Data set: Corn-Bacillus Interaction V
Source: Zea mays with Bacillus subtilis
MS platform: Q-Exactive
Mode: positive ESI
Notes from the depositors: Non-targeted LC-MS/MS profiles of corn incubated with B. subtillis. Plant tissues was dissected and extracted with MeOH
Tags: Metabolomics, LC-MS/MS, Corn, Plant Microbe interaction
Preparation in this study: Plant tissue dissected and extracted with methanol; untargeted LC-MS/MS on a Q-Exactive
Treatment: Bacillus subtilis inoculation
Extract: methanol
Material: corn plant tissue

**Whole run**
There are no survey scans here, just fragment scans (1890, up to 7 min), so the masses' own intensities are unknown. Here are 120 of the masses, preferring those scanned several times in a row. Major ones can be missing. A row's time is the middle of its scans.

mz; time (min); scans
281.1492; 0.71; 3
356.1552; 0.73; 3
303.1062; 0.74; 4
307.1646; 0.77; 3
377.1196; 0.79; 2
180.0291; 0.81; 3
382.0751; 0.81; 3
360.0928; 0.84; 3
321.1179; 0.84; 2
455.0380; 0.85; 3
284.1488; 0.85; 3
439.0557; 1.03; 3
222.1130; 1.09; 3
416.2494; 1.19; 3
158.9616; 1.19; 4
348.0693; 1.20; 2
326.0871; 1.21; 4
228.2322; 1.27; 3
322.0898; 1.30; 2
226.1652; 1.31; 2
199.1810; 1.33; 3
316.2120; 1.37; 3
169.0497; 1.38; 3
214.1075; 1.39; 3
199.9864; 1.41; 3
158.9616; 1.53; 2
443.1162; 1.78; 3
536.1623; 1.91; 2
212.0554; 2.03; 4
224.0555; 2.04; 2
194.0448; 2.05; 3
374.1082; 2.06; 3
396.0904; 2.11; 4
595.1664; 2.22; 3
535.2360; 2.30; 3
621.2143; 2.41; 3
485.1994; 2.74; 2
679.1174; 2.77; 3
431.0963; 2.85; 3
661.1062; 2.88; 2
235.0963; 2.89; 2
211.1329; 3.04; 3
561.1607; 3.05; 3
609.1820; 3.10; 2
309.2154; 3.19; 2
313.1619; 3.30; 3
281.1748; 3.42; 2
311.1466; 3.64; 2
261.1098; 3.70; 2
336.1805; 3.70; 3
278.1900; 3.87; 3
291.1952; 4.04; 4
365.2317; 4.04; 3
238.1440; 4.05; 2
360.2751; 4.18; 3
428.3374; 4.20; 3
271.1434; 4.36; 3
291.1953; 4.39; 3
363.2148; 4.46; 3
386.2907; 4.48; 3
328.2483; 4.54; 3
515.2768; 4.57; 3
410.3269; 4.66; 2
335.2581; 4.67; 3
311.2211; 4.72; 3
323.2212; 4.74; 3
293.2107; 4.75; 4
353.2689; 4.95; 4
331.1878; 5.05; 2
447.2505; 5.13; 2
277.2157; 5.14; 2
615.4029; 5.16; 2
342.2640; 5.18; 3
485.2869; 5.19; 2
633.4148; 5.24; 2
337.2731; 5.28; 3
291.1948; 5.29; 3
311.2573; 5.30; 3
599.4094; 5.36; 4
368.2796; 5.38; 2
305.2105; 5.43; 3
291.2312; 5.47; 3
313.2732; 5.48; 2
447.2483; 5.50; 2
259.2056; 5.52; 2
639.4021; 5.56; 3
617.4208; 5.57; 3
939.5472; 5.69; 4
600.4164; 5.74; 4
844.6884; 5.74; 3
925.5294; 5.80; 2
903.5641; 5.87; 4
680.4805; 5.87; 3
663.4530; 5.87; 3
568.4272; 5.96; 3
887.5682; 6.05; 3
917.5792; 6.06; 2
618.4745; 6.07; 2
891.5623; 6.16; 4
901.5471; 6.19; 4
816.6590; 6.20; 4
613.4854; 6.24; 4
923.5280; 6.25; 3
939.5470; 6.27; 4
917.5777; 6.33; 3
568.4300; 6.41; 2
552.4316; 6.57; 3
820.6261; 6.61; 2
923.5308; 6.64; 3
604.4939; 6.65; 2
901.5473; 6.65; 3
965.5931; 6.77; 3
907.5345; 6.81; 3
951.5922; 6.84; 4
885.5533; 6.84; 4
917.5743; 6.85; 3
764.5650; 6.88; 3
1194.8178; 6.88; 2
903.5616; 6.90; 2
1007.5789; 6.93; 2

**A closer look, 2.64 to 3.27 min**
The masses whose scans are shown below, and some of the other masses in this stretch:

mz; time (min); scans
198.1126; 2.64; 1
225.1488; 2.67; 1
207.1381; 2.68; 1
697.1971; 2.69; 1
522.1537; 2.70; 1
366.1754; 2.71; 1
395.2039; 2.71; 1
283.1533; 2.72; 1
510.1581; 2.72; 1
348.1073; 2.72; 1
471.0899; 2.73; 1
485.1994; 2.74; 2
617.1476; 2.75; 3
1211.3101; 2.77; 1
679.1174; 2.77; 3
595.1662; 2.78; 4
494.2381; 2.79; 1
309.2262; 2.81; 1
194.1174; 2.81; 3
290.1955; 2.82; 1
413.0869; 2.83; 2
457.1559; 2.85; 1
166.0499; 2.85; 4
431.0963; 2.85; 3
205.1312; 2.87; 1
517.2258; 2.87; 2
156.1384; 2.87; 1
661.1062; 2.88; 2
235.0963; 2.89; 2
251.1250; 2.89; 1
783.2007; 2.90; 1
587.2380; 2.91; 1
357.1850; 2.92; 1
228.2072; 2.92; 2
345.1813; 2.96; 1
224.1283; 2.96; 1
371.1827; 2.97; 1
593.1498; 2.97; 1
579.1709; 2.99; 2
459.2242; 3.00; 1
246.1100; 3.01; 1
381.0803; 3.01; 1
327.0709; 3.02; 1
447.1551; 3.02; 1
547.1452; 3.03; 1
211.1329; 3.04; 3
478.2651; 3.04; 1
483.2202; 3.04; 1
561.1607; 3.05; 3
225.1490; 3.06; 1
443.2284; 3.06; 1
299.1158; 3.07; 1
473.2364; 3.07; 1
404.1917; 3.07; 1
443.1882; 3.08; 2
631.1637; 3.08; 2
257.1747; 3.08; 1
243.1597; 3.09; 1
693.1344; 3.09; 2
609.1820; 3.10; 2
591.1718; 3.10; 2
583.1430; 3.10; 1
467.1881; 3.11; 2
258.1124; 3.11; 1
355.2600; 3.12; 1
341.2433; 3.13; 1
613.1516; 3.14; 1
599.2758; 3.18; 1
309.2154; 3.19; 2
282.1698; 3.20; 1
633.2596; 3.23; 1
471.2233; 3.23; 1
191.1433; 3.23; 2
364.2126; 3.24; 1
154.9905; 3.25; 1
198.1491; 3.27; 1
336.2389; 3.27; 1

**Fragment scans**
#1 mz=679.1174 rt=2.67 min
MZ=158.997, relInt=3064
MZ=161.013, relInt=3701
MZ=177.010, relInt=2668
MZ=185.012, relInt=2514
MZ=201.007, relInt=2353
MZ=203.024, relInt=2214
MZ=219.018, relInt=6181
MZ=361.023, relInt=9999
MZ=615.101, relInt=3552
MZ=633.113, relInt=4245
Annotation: Mass differences fit CH2O2 to 633.113, CH2O2 + H2O to 615.101. Formula candidates: C26H33O17P2+ 0.09. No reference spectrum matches.

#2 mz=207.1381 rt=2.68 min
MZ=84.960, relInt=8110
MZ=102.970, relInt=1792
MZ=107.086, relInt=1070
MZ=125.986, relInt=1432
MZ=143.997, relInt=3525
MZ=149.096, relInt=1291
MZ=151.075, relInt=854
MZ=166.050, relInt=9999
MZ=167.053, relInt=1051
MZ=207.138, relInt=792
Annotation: Composition C13H19O2+; not identified further. A better scan would help confirm this. Some main peaks are unassigned, so the spectrum may be mixed.

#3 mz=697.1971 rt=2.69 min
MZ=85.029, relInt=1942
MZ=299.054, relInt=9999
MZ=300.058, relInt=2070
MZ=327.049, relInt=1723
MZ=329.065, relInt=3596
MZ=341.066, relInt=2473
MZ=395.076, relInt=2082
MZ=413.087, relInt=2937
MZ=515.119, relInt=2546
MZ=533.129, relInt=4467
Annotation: Ion formula probably C31H37O18+.
Peak formulas, by exact mass: 85.029 C4H5O2+ | 299.054 C16H11O6+ | 327.049 C17H11O7+ | 329.065 C17H13O7+ | 341.066 C18H13O7+ | 395.076 C21H15O8+ | 413.087 C21H17O9+ | 515.119 C25H23O12+ | 533.129 C25H25O13+

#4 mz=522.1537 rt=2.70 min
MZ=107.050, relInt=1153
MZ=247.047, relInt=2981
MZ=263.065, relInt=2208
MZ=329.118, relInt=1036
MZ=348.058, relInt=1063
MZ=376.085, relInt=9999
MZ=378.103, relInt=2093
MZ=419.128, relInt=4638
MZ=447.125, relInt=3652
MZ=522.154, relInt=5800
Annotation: Low-mass fragments fit 107.050 C7H7O+. No confident formula. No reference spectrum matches.

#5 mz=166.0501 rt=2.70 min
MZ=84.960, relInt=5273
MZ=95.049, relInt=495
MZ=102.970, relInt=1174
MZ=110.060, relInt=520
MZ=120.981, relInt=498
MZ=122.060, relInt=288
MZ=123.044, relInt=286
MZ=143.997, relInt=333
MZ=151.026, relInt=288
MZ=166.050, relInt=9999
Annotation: Probably not a sample metabolite as such: calcium adduct ion, CaC2H12N3O3+.

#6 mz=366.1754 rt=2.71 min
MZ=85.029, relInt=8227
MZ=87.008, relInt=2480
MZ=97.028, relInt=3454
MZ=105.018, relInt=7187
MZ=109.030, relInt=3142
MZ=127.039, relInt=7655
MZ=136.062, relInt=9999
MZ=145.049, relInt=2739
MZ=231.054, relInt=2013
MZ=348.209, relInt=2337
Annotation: Composition C15H28NO9+; not identified further. Class: Fatty Acyls.
Peak formulas, by exact mass: 85.029 C4H5O2+ | 87.008 C3H3O3+ | 97.028 C5H5O2+ | 105.018 C3H5O4+ | 127.039 C6H7O3+ | 145.049 C6H9O4+

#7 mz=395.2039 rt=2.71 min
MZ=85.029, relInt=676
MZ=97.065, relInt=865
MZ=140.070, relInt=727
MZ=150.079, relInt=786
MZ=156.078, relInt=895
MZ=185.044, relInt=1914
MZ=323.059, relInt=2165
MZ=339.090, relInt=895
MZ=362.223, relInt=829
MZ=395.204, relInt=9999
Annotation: Composition C19H32NaO7+; not identified further. This ion alone may not settle the call.

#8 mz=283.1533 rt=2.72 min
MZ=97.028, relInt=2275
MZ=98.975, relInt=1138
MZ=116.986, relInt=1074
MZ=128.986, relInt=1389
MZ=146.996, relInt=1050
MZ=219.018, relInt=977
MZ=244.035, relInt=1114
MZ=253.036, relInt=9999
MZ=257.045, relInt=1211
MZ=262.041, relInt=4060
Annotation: Probably not a sample metabolite as such: calcium adduct ion, CaC9H27N2O5+.

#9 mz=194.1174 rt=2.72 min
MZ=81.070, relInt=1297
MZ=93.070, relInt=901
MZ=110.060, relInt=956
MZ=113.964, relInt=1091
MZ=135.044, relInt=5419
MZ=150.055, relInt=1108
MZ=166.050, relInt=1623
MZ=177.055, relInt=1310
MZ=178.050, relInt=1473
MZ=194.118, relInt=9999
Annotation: Ion formula probably C11H16NO2+.
Peak formulas, by exact mass: 81.070 C6H9+ | 93.070 C7H9+ | 110.060 C6H8NO+ (loss of C5H8O) | 135.044 C8H7O2+ (loss of C3H9N) | 150.055 C8H8NO2+ (loss of C3H8) | 194.118 C11H16NO2+ (precursor)

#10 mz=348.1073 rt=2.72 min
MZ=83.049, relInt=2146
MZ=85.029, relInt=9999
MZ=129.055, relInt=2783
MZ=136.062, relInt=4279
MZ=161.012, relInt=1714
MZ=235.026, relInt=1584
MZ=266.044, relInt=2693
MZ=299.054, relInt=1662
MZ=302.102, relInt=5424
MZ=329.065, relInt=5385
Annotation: Ion formula probably C17H18NO7+.
Peak formulas, by exact mass: 83.049 C5H7O+ | 85.029 C4H5O2+ | 129.055 C6H9O3+ | 266.044 C15H8NO4+ | 299.054 C16H11O6+ | 302.102 C16H16NO5+ (loss of CH2O2)

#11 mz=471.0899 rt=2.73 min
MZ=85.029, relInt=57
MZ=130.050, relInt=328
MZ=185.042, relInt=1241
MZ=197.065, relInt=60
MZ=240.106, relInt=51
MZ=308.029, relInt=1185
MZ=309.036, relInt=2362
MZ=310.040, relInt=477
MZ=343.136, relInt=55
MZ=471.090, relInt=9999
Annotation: Likely Kaempferol-3-O-glucoside, O=c1c(OC2OC(CO)C(O)C(O)C2O)c(-c2ccc(O)cc2)oc2cc(O)cc(O)c12 or a close isomer (C21H20O11, [M+Na]+). Class: Flavonoids.
Peak formulas, by exact mass: 185.042 C6H10NaO5+ | 308.029 C15H9NaO6+• | 309.036 C15H10NaO6+ | 471.090 C21H20NaO11+ (precursor)

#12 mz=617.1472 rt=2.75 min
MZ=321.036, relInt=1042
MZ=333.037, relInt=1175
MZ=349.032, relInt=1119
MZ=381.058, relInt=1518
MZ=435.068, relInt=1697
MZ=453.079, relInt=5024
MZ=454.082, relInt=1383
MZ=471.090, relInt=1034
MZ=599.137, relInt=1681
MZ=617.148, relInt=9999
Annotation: Likely 2''-O-rhamnosylisoorietin, CC1OC(OC2C(c3c(O)cc4oc(-c5ccc(O)c(O)c5)cc(=O)c4c3O)OC(CO)C(O)C2O)C(O)C(O)C1O or a close isomer (C27H30O15, [M+Na]+).
Peak formulas, by exact mass: 321.036 C16H10NaO6+ | 333.037 C17H10NaO6+ | 349.032 C17H10NaO7+ | 435.068 C21H16NaO9+ | 453.079 C21H18NaO10+ | 471.090 C21H20NaO11+ | 599.137 C27H28NaO14+ (loss of H2O) | 617.148 C27H30NaO15+ (precursor)
Chance of each structure for C27H30O15 [M+Na]+: 2''-O-rhamnosylisoorietin, CC1OC(OC2C(c3c(O)cc4oc(-c5ccc(O)c(O)c5)cc(=O)c4c3O)OC(CO)C(O)C2O)C(O)C(O)C1O, p=0.33 | Orientin 2''-O-rhamnoside, CC1OC(OC2C(c3c(O)cc(O)c4c(=O)cc(-c5ccc(O)c(O)c5)oc34)OC(CO)C(O)C2O)C(O)C(O)C1O, p=0.04 | something else, p=0.63

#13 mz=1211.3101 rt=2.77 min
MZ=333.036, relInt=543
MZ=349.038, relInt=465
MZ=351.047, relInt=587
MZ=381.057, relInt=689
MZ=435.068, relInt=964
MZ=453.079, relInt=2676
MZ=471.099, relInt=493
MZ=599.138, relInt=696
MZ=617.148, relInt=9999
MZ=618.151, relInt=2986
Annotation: Elutes with scan 12, and together they fit one molecule, C27H30O15, as [M+Na]+ there and [2M+Na]+ here. So this ion is probably C54H60NaO30+.

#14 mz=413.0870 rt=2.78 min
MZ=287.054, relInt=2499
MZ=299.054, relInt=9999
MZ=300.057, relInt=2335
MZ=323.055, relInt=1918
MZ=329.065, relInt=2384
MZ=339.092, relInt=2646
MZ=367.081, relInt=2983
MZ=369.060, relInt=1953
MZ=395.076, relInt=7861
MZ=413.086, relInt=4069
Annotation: Composition C21H17O9+; not identified further.
Peak formulas, by exact mass: 287.054 C15H11O6+ | 299.054 C16H11O6+ | 323.055 C18H11O6+ (loss of C3H6O3) | 329.065 C17H13O7+ (loss of C4H4O2) | 367.081 C20H15O7+ (loss of CH2O2) | 369.060 C19H13O8+ (loss of C2H4O) | 395.076 C21H15O8+ (loss of H2O) | 413.086 C21H17O9+ (precursor)

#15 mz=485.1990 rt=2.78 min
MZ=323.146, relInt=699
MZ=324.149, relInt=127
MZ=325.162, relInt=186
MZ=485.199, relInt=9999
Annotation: Composition C21H34NaO11+; not identified further.
Peak formulas, by exact mass: 323.146 C15H24NaO6+ | 325.162 C15H26NaO6+ | 485.199 C21H34NaO11+ (precursor)

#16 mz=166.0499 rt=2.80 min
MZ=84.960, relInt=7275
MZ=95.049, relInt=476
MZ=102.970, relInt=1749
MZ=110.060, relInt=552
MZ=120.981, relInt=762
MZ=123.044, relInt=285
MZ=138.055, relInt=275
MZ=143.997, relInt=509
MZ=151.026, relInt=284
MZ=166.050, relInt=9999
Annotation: Probably not a sample metabolite as such: calcium adduct ion, CaC2H12N3O3+.

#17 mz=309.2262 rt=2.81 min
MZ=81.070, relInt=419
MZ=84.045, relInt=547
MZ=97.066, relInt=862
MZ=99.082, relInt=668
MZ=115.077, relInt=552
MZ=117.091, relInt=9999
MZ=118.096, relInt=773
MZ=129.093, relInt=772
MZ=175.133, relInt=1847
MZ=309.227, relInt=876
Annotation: Tentatively PPG (5), CC(O)COC(C)COC(C)COC(C)COC(C)CO or a related isomer (C15H32O6, [M+H]+). Class: Organooxygen compounds.
Peak formulas, by exact mass: 81.070 C6H9+ | 97.066 C6H9O+ | 117.091 C6H13O2+ | 175.133 C9H19O3+ | 309.227 C15H33O6+ (precursor)
Chance of each structure for C15H32O6 [M+H]+: PPG (5), CC(O)COC(C)COC(C)COC(C)COC(C)CO, p=0.24 | OCCCOCCCOCCCOCCCOCCCO, p=0.09 | CC(O)COCC(C)OC(C)COCC(C)OC(C)CO, p=0.03 | something else, p=0.64

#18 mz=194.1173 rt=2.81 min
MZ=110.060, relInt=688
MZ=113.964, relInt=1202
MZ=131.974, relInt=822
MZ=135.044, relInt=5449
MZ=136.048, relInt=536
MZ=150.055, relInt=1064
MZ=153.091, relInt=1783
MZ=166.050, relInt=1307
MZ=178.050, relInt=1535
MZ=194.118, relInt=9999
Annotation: Ion formula probably C11H16NO2+.
Peak formulas, by exact mass: 110.060 C6H8NO+ (loss of C5H8O) | 135.044 C8H7O2+ (loss of C3H9N) | 150.055 C8H8NO2+ (loss of C3H8) | 153.091 C9H13O2+ (loss of C2H3N) | 194.118 C11H16NO2+ (precursor)

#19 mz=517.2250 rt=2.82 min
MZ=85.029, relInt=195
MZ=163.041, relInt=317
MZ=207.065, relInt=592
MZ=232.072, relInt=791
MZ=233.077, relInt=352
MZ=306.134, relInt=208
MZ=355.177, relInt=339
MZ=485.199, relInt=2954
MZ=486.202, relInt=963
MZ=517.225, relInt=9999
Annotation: Ion C22H38NaO12+, likely [M+Na]+ of C22H38O12; structure open.
Peak formulas, by exact mass: 85.029 C4H5O2+ | 207.065 C11H11O4+ | 355.177 C18H27O7+ | 485.199 C21H34NaO11+ (loss of CH4O) | 517.225 C22H38NaO12+ (precursor)

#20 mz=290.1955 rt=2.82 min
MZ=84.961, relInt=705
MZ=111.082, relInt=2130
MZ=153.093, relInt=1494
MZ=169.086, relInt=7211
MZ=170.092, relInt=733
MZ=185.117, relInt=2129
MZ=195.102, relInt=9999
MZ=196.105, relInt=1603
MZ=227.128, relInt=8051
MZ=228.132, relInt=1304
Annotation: Ion C14H28NO5+, likely [M+NH4]+ of C14H24O5; structure open. A better scan would help confirm this.
Peak formulas, by exact mass: 185.117 C10H17O3+ | 195.102 C11H15O3+ | 227.128 C12H19O4+

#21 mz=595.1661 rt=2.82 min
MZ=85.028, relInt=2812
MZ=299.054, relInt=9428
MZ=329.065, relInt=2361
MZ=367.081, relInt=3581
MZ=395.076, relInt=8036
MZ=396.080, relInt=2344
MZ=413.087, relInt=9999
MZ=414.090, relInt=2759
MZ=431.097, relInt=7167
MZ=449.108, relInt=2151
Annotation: Appears at about the same time as scan 12, and the two masses fit one molecule, C27H30O15, as [M+Na]+ there and [M+H]+ here. So this ion is probably C27H31O15+.
Peak formulas, by exact mass: 85.028 C4H5O2+ | 299.054 C16H11O6+ | 329.065 C17H13O7+ | 367.081 C20H15O7+ | 413.087 C21H17O9+ | 431.097 C21H19O10+ | 449.108 C21H21O11+

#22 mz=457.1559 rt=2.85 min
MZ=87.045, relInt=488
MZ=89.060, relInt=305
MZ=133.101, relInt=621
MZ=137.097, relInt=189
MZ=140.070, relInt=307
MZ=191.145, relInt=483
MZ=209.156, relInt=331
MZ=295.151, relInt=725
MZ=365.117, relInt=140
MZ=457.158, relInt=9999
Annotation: Low-mass fragments fit 137.097 C9H13O+, 133.101 C10H13+, 89.060 C4H9O2+, 87.045 C4H7O2+. No confident formula. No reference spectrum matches.

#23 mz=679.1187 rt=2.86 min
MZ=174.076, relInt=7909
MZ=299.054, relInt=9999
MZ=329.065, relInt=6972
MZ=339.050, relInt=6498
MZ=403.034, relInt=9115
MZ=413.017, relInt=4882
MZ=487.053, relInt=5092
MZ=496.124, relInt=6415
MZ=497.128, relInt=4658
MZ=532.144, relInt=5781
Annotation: No confident formula. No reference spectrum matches.

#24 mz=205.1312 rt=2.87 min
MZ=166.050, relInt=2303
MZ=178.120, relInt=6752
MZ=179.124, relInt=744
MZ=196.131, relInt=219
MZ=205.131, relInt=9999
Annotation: Composition C10H18N2NaO+; not identified further. A better scan would help confirm this.
Peak formulas, by exact mass: 178.120 C9H17NNaO+ (loss of HCN) | 205.131 C10H18N2NaO+ (precursor)

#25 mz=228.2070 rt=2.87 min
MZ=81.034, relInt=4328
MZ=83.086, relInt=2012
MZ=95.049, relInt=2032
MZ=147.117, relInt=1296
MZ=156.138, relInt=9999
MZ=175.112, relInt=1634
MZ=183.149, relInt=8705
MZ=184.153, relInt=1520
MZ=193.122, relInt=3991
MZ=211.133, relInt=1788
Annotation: Ion formula probably C12H26N3O+. A better scan would help confirm this.
Peak formulas, by exact mass: 81.034 C5H5O+ | 83.086 C6H11+ | 95.049 C6H7O+ | 156.138 C9H18NO+ (loss of C3H8N2) | 183.149 C10H19N2O+ (loss of C2H7N)

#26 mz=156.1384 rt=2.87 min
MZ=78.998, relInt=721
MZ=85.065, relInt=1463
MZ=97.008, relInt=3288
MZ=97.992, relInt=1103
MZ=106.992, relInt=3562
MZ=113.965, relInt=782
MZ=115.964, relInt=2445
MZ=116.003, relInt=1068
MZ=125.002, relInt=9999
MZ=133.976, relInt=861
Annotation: Ion formula probably C9H18NO+. May be an in-source fragment. Some main peaks are unassigned, so the spectrum may be mixed.

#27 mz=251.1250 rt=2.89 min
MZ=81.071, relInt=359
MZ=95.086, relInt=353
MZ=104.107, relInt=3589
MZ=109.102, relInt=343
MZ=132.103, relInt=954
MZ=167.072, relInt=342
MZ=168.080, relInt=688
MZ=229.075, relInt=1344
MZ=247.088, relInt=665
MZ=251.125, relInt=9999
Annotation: Ion formula probably C12H20NaO4+. This ion alone may not settle the call.

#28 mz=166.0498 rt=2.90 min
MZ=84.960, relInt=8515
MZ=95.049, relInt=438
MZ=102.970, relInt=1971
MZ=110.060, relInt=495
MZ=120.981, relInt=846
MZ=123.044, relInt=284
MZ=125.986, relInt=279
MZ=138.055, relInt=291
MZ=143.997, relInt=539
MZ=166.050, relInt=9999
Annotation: Probably not a sample metabolite as such: calcium adduct ion, CaC2H12N3O3+.

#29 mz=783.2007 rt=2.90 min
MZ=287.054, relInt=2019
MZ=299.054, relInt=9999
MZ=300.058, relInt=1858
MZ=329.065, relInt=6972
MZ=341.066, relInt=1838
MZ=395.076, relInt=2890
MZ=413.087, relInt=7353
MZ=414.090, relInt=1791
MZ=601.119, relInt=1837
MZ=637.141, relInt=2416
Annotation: Ion C34H39O21+, likely [M+H]+ of C34H38O21; structure open.
Peak formulas, by exact mass: 287.054 C15H11O6+ | 299.054 C16H11O6+ | 329.065 C17H13O7+ | 341.066 C18H13O7+ | 395.076 C21H15O8+ | 413.087 C21H17O9+ | 601.119 C28H25O15+ | 637.141 C28H29O17+

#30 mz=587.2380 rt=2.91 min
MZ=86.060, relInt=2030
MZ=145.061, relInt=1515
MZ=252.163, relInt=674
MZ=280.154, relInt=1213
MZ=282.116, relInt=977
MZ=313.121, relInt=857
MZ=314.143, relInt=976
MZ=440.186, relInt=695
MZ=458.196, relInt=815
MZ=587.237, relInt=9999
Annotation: Mass differences fit C5H7NO3 to 458.196. Low-mass fragments fit 145.061 C5H9N2O3+, 86.060 C4H8NO+. Formula candidates: C33H35N2O8+ 0.44. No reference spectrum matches.

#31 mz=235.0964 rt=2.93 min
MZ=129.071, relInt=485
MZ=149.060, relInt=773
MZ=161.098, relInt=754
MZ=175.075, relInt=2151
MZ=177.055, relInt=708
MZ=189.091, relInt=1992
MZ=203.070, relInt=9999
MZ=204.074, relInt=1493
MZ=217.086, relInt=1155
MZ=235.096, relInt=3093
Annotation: Ion C13H15O4+, likely [M+H]+ of C13H14O4; structure open.
Peak formulas, by exact mass: 149.060 C9H9O2+ (loss of C4H6O2) | 175.075 C11H11O2+ (loss of C2H4O2) | 177.055 C10H9O3+ (loss of C3H6O) | 189.091 C12H13O2+ (loss of CH2O2) | 203.070 C12H11O3+ (loss of CH4O) | 217.086 C13H13O3+ (loss of H2O) | 235.096 C13H15O4+ (precursor)

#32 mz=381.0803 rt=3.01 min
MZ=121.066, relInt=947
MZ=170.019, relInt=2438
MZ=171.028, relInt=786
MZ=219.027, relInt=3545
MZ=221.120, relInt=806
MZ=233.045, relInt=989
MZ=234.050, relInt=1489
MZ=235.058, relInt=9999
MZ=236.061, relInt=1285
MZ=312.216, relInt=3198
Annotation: Ion formula probably C16H14N4NaO6+.

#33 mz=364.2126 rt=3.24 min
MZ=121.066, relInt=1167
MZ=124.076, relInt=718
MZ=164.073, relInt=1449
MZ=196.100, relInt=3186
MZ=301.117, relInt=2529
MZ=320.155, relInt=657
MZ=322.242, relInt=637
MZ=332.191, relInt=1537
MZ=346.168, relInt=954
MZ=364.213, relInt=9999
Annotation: Ion formula probably C20H30NO5+.

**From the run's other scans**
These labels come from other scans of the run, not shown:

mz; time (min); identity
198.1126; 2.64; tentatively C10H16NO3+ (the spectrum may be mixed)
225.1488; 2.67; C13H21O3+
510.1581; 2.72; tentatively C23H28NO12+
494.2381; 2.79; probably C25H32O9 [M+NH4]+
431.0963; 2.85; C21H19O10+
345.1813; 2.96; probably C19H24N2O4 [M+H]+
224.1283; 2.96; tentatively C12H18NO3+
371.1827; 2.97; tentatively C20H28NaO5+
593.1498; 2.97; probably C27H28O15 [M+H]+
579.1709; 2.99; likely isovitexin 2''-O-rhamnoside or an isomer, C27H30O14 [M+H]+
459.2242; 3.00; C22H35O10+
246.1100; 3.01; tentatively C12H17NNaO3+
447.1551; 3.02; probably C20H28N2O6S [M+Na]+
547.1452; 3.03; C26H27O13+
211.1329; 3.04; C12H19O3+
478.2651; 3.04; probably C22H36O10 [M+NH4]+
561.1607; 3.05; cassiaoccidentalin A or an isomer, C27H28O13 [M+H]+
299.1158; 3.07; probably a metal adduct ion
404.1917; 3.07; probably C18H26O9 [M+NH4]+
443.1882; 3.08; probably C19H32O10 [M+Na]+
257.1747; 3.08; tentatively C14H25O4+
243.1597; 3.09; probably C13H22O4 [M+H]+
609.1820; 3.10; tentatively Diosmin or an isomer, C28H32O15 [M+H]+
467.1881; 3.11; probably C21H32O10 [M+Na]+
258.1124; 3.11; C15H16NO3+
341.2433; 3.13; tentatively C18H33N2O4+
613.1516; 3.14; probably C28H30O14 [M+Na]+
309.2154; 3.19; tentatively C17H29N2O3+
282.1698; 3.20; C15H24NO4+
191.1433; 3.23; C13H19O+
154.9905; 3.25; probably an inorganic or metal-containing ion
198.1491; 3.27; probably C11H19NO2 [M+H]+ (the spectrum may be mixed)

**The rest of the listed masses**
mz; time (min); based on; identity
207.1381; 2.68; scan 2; probably C13H19O2+ (the spectrum may be mixed)
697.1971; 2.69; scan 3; tentatively C31H37O18+
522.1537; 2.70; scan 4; unknown
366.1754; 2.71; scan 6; C15H28NO9+
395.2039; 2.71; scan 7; probably C19H32NaO7+
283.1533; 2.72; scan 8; probably a calcium adduct ion
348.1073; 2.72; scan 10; tentatively C17H18NO7+
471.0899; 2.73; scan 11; likely Kaempferol-3-O-glucoside or an isomer, C21H20O11 [M+Na]+
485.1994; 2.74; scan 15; C21H34NaO11+
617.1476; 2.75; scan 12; likely 2''-O-rhamnosylisoorietin or an isomer, C27H30O15 [M+Na]+
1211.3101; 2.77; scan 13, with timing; probably [2M+Na]+ of the molecule that gives 617.1476 (likely 2''-O-rhamnosylisoorietin or an isomer)
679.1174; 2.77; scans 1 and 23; unknown
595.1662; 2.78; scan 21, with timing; probably [M+H]+ of the molecule that gives 617.1476 (likely 2''-O-rhamnosylisoorietin or an isomer)
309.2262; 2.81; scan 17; tentatively PPG (5) or an isomer, C15H32O6 [M+H]+, usually a lab contaminant
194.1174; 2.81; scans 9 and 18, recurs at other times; tentatively C11H16NO2+ (perhaps background, or a peak's tail)
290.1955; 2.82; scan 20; probably C14H24O5 [M+NH4]+
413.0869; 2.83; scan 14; C21H17O9+
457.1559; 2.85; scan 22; unknown
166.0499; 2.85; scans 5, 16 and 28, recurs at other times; probably a calcium adduct ion (perhaps background, or a peak's tail)
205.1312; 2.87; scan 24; probably C10H18N2NaO+
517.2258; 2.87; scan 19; probably C22H38O12 [M+Na]+
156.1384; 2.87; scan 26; tentatively C9H18NO+ (the spectrum may be mixed)
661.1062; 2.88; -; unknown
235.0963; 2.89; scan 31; probably C13H14O4 [M+H]+
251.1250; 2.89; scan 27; tentatively C12H20NaO4+
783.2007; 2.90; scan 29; probably C34H38O21 [M+H]+
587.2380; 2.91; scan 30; unknown
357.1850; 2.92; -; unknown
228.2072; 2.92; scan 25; tentatively C12H26N3O+
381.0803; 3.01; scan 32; tentatively C16H14N4NaO6+
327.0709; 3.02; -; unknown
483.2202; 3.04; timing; probably [M+Na]+ of the molecule that gives 478.2651 (C22H36O10)
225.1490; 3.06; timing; probably [M+H-H2O]+ of the molecule that gives 243.1597 (C13H22O4)
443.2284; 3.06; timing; probably [M+H-H2O]+ of the molecule that gives 478.2651 (C22H36O10)
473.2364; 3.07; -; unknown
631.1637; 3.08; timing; probably [M+Na]+ of the molecule that gives 609.1820 (tentatively Diosmin or an isomer)
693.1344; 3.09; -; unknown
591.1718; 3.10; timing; probably [M+H-H2O]+ of the molecule that gives 609.1820 (tentatively Diosmin or an isomer)
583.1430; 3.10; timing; probably [M+Na]+ of the molecule that gives 561.1607 (cassiaoccidentalin A or an isomer)
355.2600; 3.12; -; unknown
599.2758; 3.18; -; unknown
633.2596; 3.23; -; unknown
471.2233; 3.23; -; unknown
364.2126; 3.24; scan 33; tentatively C20H30NO5+
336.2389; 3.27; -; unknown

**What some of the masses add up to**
- At 2.75 min, 3 masses probably come from one molecule, likely 2''-O-rhamnosylisoorietin or an isomer (C27H30O15): 617.1476 [M+Na]+, 595.1662 [M+H]+ and 1211.3101 [2M+Na]+.
- At 3.04 min, 3 masses probably come from one molecule, C22H36O10: 478.2651 [M+NH4]+, 483.2202 [M+Na]+ and 443.2284 [M+H-H2O]+.
- At 3.05 min, 2 masses probably come from one molecule, cassiaoccidentalin A or an isomer (C27H28O13): 561.1607 [M+H]+ and 583.1430 [M+Na]+.
- At 3.09 min, 2 masses probably come from one molecule, C13H22O4: 243.1597 [M+H]+ and 225.1490 [M+H-H2O]+.
- At 3.10 min, 3 masses probably come from one molecule, tentatively Diosmin or an isomer (C28H32O15): 609.1820 [M+H]+, 631.1637 [M+Na]+ and 591.1718 [M+H-H2O]+.